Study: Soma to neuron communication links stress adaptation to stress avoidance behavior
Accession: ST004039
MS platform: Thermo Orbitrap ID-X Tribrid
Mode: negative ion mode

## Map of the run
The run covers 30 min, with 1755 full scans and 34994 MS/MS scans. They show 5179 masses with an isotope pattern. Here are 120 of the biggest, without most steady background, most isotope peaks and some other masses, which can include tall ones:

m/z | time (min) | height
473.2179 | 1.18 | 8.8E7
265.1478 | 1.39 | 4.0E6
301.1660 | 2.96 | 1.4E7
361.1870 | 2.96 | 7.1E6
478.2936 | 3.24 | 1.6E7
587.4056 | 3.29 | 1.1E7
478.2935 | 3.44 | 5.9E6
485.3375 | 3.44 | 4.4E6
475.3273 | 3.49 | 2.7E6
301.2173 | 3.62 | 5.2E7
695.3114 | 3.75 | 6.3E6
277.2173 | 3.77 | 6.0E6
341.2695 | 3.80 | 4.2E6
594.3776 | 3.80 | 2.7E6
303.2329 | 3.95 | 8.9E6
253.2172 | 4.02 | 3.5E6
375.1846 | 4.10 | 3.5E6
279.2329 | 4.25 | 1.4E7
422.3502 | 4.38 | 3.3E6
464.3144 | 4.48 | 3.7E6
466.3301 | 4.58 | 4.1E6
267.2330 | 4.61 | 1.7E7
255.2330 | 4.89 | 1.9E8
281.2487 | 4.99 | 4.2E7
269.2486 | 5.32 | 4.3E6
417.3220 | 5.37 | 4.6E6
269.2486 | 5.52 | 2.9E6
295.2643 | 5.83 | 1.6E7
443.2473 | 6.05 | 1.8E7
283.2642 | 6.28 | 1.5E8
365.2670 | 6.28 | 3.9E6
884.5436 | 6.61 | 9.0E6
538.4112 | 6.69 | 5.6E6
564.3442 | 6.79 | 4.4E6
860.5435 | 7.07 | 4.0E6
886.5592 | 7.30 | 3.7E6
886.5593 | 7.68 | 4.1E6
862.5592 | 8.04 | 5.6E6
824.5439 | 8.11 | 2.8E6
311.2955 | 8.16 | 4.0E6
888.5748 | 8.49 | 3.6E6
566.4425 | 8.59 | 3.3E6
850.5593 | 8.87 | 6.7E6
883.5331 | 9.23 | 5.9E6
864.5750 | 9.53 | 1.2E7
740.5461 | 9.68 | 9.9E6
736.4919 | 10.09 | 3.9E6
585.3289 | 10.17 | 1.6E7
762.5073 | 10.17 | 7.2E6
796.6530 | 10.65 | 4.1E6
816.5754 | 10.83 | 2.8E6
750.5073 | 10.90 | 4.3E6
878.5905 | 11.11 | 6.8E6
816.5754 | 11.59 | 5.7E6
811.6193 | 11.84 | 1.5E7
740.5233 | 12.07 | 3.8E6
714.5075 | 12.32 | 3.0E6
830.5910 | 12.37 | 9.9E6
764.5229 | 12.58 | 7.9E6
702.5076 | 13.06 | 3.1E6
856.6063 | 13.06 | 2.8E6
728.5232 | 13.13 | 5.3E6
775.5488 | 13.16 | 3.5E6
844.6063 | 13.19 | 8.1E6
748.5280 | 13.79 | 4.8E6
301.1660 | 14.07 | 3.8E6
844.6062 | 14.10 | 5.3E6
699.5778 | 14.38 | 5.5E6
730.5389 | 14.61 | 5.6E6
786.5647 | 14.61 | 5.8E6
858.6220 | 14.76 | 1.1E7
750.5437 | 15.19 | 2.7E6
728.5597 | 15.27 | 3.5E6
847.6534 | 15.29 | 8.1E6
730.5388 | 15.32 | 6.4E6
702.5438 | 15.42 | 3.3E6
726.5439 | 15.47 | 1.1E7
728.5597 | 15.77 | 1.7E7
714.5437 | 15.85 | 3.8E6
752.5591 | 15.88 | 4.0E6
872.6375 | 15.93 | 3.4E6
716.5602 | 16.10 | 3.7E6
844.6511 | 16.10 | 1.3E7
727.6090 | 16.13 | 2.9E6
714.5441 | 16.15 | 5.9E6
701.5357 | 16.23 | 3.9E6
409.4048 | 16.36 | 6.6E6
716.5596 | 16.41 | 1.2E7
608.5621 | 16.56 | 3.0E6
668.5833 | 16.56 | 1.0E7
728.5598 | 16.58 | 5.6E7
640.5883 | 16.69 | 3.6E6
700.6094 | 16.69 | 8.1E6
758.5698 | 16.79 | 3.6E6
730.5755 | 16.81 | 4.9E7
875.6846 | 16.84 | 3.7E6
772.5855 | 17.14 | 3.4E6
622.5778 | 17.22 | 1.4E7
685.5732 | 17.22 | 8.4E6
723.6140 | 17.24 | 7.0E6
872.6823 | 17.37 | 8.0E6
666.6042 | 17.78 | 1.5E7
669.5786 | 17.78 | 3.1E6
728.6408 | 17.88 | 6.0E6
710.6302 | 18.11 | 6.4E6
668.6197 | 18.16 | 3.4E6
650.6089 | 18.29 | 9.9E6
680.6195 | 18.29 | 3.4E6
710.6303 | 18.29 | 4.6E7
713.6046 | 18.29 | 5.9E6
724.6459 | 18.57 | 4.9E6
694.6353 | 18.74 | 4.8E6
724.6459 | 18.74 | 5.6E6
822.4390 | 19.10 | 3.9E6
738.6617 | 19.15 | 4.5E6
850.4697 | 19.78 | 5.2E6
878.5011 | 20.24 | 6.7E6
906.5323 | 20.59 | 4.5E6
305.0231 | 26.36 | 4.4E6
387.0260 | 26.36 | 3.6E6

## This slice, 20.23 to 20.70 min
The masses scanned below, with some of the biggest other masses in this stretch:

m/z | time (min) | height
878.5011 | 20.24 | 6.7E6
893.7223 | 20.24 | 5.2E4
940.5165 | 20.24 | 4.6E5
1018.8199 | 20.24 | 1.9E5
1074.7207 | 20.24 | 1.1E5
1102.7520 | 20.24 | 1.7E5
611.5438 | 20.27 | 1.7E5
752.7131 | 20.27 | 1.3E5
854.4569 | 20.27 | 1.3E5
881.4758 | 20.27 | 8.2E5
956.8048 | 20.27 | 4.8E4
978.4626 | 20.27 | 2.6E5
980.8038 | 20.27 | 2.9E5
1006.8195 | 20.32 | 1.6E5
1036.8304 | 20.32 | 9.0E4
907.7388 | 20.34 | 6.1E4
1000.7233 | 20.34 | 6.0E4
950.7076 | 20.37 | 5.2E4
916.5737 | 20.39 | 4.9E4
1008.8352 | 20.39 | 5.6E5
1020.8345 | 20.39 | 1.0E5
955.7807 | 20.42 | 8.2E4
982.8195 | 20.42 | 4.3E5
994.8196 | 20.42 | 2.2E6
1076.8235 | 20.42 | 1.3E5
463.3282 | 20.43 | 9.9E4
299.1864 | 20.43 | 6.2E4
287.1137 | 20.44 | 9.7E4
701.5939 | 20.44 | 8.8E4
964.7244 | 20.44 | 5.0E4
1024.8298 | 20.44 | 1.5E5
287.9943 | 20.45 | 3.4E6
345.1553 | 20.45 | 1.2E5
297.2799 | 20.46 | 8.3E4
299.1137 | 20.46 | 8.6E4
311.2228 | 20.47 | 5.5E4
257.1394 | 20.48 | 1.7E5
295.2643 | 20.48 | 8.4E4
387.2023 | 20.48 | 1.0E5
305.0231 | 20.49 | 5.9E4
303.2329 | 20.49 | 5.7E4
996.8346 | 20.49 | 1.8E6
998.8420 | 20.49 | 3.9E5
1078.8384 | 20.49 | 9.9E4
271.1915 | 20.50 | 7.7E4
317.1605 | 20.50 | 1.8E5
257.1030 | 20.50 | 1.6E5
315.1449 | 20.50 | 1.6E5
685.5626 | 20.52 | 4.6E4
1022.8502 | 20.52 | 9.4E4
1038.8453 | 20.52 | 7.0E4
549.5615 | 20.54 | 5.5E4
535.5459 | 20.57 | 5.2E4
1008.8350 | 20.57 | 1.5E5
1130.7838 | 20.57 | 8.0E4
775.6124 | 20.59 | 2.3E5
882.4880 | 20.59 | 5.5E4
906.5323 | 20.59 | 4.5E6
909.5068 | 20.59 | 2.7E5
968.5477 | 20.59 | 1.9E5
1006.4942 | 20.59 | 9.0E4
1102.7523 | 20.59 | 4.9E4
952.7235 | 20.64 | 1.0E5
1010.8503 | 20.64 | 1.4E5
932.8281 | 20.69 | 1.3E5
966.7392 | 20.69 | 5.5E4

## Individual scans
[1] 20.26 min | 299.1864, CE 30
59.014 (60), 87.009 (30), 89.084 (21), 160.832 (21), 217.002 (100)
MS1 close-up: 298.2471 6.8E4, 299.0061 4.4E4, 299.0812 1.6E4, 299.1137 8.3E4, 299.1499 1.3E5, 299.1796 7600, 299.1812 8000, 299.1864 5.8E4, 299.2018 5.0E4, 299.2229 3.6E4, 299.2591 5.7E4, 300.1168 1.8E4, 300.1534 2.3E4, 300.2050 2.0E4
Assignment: Ion formula probably C16H27O5-. This scan alone may not settle the call. The spectrum may be mixed.

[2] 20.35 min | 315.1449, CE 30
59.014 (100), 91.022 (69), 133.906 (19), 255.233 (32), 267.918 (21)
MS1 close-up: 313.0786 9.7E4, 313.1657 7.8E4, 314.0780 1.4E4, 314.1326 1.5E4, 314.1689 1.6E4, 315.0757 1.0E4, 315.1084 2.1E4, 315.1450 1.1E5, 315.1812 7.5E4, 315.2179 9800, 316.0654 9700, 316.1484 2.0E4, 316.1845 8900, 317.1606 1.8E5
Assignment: The ion is C15H23O7-. This scan alone may not settle the call. Much of the strong signal is not assigned to this ion. The spectrum may be mixed.

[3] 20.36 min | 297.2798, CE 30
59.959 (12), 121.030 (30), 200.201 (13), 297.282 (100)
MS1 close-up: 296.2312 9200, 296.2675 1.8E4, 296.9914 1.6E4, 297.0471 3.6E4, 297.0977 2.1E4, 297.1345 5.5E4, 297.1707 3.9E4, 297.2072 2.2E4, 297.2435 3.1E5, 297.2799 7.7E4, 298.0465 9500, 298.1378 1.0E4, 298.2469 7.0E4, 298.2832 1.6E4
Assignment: Ion formula probably C19H37O2-. The spectrum may be mixed.

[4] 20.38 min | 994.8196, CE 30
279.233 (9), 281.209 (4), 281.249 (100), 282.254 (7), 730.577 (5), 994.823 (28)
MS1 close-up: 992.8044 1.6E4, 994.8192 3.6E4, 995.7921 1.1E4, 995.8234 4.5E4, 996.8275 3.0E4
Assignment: Likely formula C59H114NO8P ([M-H]-, ion C59H113NO8P-). Estimated probability 0.97. Likely class: Glycerophospholipids.
Annotated peaks: 994.823 = C59H113NO8P- (precursor); 730.577 = C41H81NO7P-; 281.249 = C18H33O2-; 279.233 = C18H31O2-
Chance of each structure for C59H114NO8P [M-H]-: CCCCCCCCC=CCCCCCCCC(=O)OC(COC=CCCCCCCCCCCCCCCCC)COP(=O)(O)OCCNC(=O)CCCCCCCCCCCCCCCCC: 0.27; other: 0.73

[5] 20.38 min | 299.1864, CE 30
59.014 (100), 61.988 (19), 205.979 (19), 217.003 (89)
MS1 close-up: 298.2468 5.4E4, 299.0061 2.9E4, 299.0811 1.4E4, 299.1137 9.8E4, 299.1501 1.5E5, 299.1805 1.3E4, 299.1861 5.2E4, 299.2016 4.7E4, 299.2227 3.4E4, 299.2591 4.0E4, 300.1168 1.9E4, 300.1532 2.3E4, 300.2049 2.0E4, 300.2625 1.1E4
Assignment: The ion is C16H27O5-. This scan alone may not settle the call. The spectrum may be mixed.

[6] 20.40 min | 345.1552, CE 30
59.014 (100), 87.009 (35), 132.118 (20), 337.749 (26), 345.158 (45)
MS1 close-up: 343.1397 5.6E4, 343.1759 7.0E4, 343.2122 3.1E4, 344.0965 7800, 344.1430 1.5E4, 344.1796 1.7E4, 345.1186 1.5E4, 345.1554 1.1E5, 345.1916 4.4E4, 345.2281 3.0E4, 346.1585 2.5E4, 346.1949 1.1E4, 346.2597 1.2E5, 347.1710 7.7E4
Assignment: Ion formula probably C16H25O8-. Estimated probability 0.89.
Annotated peaks: 345.158 = C16H25O8- (precursor); 87.009 = C3H3O3-; 59.014 = C2H3O2-

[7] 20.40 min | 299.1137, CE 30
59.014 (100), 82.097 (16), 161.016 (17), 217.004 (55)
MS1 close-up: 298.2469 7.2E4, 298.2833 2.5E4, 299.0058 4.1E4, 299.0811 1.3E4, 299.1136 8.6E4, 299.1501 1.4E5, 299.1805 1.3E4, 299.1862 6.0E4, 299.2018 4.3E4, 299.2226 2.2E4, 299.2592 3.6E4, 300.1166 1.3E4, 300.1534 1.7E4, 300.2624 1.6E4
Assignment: The ion is C14H19O7-. This scan alone may not settle the call. Estimated probability 0.91. The spectrum may be mixed.
Annotated peaks: 59.014 = C2H3O2-

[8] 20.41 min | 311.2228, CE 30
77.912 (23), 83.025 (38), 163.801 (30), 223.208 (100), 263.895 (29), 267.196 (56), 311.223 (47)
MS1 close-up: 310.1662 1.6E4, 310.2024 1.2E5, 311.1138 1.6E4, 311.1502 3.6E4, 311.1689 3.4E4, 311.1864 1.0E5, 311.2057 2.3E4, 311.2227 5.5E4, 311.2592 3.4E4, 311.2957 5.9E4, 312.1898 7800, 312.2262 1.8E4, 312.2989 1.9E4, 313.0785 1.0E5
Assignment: The ion is C18H31O4-. This scan alone may not settle the call. The spectrum may be mixed.

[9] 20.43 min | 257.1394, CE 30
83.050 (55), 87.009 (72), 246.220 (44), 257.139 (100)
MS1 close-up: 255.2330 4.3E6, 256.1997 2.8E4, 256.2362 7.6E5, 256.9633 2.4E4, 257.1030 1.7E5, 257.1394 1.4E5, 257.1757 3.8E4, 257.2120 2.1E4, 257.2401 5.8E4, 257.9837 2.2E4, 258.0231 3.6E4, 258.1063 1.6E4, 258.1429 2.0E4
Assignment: Ion formula probably C13H21O5-. Estimated probability 0.78. The spectrum may be mixed.
Annotated peaks: 257.139 = C13H21O5- (precursor); 87.009 = C3H3O3-; 83.050 = C5H7O-

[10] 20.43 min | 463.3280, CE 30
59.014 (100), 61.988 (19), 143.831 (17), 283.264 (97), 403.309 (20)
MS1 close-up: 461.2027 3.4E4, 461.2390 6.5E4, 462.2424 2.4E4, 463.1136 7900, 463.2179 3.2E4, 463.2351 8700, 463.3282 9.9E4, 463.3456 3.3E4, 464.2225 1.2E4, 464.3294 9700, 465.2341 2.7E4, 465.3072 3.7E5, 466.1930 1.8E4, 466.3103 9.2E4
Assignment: The ion is C24H47O8-. This scan alone may not settle the call. Estimated probability 0.94.
Annotated peaks: 283.264 = C18H35O2-; 59.014 = C2H3O2-

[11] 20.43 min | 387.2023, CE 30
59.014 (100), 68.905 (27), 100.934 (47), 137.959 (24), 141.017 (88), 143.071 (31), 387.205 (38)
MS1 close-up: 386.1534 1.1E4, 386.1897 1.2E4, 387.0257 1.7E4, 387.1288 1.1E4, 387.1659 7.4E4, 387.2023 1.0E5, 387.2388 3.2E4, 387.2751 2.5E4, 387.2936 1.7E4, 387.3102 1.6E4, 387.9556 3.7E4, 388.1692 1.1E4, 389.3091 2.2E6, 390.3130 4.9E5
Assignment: Ion formula probably C19H31O8-. This scan alone may not settle the call. Much of the strong signal is not assigned to this ion. The spectrum may be mixed.

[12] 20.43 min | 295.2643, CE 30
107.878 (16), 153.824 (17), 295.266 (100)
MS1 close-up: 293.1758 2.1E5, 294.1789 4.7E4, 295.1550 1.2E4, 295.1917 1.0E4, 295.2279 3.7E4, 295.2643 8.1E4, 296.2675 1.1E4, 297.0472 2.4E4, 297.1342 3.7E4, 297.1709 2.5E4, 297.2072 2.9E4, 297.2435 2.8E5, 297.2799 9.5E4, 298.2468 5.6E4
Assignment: Ion formula probably C19H35O2-. This scan alone may not settle the call.

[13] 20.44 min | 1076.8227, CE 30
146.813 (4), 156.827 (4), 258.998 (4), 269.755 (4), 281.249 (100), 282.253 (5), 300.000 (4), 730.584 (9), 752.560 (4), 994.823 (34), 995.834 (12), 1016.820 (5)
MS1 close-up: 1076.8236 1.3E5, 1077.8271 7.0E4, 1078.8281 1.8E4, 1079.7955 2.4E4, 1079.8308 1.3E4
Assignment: Comes out with scan 4, and together they fit one molecule, C59H114NO8P, as [M-H]- there and [M-H+CH3COONa]- here. The ion is then C61H116NNaO10P-.
Annotated peaks: 994.823 = C59H113NO8P-; 281.249 = C18H33O2-

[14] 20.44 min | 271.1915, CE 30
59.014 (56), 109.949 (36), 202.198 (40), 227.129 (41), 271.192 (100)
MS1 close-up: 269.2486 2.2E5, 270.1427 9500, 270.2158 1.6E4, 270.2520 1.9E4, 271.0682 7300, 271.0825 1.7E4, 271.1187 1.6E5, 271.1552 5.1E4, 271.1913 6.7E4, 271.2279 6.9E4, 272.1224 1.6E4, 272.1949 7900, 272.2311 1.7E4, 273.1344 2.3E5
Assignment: Ion formula probably C15H27O4-. Estimated probability 0.84. The spectrum may be mixed.
Annotated peaks: 271.192 = C15H27O4- (precursor); 227.129 = C12H19O4-; 59.014 = C2H3O2-

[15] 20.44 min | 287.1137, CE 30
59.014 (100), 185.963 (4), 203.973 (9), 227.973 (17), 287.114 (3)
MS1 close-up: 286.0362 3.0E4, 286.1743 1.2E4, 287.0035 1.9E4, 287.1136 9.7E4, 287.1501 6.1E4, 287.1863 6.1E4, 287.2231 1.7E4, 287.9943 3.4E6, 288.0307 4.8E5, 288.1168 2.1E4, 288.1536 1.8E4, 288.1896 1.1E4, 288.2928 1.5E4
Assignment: Ion formula probably C13H19O7-. Estimated probability 0.56. The spectrum may be mixed.
Annotated peaks: 287.114 = C13H19O7- (precursor); 59.014 = C2H3O2-

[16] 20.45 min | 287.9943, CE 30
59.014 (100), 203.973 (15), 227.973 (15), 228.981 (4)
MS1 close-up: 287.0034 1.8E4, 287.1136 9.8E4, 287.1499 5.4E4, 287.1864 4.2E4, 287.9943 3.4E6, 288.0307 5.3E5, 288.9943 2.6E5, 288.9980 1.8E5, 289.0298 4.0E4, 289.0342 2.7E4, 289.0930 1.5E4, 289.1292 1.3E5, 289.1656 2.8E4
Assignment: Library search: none. Formula candidates: C8H8N3O5P2- 0.48; C6H11NO8PS- 0.14. Precursor loses C2H4O2 to 227.973.

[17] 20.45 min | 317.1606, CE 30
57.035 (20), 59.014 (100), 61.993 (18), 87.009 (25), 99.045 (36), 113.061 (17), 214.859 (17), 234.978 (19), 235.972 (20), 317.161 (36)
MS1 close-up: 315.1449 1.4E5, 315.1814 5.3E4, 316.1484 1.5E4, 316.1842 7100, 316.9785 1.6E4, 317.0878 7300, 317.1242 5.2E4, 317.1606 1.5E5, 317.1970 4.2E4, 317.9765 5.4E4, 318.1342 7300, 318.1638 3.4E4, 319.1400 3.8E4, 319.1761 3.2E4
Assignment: Ion formula probably C15H25O7-. Estimated probability 0.84.
Annotated peaks: 317.161 = C15H25O7- (precursor); 113.061 = C6H9O2-; 99.045 = C5H7O2-; 87.009 = C3H3O3-; 59.014 = C2H3O2-; 57.035 = C3H5O-

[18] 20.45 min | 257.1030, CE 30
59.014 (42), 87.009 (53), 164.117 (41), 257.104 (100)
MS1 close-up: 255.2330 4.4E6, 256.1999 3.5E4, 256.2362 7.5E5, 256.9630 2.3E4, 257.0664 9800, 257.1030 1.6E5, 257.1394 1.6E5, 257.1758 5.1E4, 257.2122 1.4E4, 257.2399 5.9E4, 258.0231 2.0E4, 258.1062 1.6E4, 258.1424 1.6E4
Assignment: Ion formula probably C12H17O6-. Estimated probability 0.89. The spectrum may be mixed.
Annotated peaks: 257.104 = C12H17O6- (precursor); 87.009 = C3H3O3-; 59.014 = C2H3O2-

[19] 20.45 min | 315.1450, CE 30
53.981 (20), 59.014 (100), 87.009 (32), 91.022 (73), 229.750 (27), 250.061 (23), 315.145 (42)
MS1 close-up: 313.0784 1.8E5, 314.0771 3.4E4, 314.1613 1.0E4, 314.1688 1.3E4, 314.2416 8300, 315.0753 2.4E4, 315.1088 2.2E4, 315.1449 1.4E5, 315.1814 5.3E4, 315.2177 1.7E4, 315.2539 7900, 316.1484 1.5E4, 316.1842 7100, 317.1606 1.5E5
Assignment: The ion is C15H23O7-. This scan alone may not settle the call.

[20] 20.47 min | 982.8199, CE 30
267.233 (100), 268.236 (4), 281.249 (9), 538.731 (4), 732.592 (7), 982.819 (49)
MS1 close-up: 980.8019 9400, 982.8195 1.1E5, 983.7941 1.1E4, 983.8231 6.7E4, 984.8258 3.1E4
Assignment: Ion formula probably C58H113NO8P-. Estimated probability 0.66.
Annotated peaks: 982.819 = C58H113NO8P- (precursor); 732.592 = C41H83NO7P-; 281.249 = C18H33O2-; 267.233 = C17H31O2-

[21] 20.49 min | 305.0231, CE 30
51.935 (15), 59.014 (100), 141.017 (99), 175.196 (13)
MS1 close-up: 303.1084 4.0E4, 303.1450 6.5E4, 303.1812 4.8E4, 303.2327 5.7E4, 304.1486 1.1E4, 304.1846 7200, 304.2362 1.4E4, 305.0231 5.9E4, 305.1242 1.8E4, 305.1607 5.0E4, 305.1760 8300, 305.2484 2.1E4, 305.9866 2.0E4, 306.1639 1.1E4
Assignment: Probably not a sample metabolite as such: salt cluster ion, C8H12O8Na3-. This scan alone may not settle the call. Estimated probability 0.95. The spectrum may be mixed.

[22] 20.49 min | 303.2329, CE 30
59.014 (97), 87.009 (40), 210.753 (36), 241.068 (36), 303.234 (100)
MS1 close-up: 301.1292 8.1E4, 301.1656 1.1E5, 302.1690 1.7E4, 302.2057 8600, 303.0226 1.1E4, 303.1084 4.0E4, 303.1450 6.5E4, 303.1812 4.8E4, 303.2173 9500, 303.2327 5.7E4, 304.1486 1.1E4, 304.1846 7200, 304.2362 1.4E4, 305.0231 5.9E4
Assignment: Ion formula probably C20H31O2-. This scan alone may not settle the call. The spectrum may be mixed.

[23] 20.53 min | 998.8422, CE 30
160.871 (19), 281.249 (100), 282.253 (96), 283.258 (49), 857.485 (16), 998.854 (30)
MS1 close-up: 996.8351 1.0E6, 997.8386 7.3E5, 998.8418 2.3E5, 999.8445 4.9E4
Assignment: Ion formula probably C59H115NO8P-. The selected precursor is its M+2 isotope peak.

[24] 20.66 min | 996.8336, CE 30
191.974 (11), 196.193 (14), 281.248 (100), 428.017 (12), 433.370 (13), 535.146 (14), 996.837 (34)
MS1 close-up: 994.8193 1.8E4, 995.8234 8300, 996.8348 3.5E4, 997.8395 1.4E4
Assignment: Likely formula C59H116NO8P ([M-H]-, ion C59H115NO8P-). Estimated probability 0.83. Likely class: Glycerophospholipids. This scan alone may not settle the call.
Annotated peaks: 996.837 = C59H115NO8P- (precursor); 433.370 = C28H49O3-; 281.248 = C18H33O2-
Chance of each structure for C59H116NO8P [M-H]-: CCCCCCCCC=CCCCCCCCC(=O)OC(COCCCCCCCCCCCCCCCCCC)COP(=O)(O)OCCNC(=O)CCCCCCCCCCCCCCCCC: 0.19; CCCCCCCCC=CCCCCCCCC(=O)OC(COCCCCCCCCCCCCCCCCCCCC)COP(=O)(O)OCCNC(=O)CCCCCCCCCCCCCCC: 0.11; other: 0.70

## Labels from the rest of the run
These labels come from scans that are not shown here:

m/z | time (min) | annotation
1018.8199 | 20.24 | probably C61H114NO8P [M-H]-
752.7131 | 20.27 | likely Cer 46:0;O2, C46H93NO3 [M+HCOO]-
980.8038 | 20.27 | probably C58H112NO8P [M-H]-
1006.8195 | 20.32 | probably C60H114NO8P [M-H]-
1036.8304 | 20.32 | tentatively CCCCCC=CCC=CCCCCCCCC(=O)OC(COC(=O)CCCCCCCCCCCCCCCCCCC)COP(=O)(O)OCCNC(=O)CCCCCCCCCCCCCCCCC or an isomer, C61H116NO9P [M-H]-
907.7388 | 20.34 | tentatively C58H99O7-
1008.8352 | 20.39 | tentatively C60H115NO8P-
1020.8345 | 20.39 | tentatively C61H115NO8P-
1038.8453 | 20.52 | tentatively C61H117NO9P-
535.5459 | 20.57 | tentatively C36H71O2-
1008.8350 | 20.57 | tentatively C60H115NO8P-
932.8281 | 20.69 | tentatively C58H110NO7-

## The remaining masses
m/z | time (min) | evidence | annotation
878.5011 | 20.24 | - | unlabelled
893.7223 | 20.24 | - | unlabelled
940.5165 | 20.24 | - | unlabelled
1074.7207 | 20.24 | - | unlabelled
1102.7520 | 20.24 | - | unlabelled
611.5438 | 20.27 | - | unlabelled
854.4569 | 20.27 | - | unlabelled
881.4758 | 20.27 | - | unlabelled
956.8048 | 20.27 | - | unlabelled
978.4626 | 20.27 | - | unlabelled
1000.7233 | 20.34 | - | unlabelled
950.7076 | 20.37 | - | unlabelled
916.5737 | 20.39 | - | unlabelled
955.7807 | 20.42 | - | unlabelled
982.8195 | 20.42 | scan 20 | tentatively C58H113NO8P-
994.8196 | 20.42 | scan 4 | probably C59H114NO8P [M-H]-
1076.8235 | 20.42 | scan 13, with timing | probably [M-H+CH3COONa]- of the molecule that gives 994.8196 (C59H114NO8P)
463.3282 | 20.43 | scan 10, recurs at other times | probably C24H47O8- (perhaps background, or a peak's tail)
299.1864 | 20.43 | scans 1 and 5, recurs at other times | tentatively C16H27O5- (the spectrum may be mixed) (perhaps background, or a peak's tail)
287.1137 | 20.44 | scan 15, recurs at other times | tentatively C13H19O7- (the spectrum may be mixed) (perhaps background, or a peak's tail)
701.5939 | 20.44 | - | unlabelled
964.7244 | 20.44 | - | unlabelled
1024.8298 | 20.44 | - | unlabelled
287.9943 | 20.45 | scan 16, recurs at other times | unlabelled (perhaps background, or a peak's tail)
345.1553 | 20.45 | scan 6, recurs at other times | tentatively C16H25O8- (perhaps background, or a peak's tail)
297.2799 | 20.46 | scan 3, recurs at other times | tentatively C19H37O2- (the spectrum may be mixed) (perhaps background, or a peak's tail)
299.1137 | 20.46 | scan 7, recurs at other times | probably C14H19O7- (the spectrum may be mixed) (perhaps background, or a peak's tail)
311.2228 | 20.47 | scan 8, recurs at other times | probably C18H31O4- (the spectrum may be mixed) (perhaps background, or a peak's tail)
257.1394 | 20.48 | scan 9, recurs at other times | tentatively C13H21O5- (the spectrum may be mixed) (perhaps background, or a peak's tail)
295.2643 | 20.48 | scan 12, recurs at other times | tentatively C19H35O2- (perhaps background, or a peak's tail)
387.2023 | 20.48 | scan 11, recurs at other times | tentatively C19H31O8- (the spectrum may be mixed) (perhaps background, or a peak's tail)
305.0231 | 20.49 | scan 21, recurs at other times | probably a salt cluster ion (perhaps background, or a peak's tail)
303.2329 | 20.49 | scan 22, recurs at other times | tentatively C20H31O2- (the spectrum may be mixed) (perhaps background, or a peak's tail)
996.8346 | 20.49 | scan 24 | probably C59H116NO8P [M-H]-
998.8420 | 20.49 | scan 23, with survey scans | probably an isotope peak of 996.8346
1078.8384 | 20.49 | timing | probably [M-H+CH3COONa]- of the molecule that gives 996.8346 (C59H116NO8P)
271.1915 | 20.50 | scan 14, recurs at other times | tentatively C15H27O4- (the spectrum may be mixed) (perhaps background, or a peak's tail)
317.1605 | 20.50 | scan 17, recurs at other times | tentatively C15H25O7- (perhaps background, or a peak's tail)
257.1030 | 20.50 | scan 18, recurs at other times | tentatively C12H17O6- (the spectrum may be mixed) (perhaps background, or a peak's tail)
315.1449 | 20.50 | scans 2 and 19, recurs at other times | probably C15H23O7- (the spectrum may be mixed) (perhaps background, or a peak's tail)
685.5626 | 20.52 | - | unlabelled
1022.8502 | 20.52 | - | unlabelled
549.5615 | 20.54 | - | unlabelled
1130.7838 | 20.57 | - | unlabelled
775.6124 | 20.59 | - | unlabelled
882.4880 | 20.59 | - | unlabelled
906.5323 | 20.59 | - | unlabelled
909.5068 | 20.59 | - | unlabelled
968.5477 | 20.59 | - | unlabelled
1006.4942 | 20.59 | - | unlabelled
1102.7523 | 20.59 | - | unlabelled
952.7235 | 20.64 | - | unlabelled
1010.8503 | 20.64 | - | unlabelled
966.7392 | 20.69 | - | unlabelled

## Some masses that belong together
- At 20.42 min, 2 masses probably come from one molecule, C59H114NO8P: 994.8196 [M-H]- and 1076.8235 [M-H+CH3COONa]-.
- At 20.49 min, 2 masses probably come from one molecule, C59H116NO8P: 996.8346 [M-H]- and 1078.8384 [M-H+CH3COONa]-.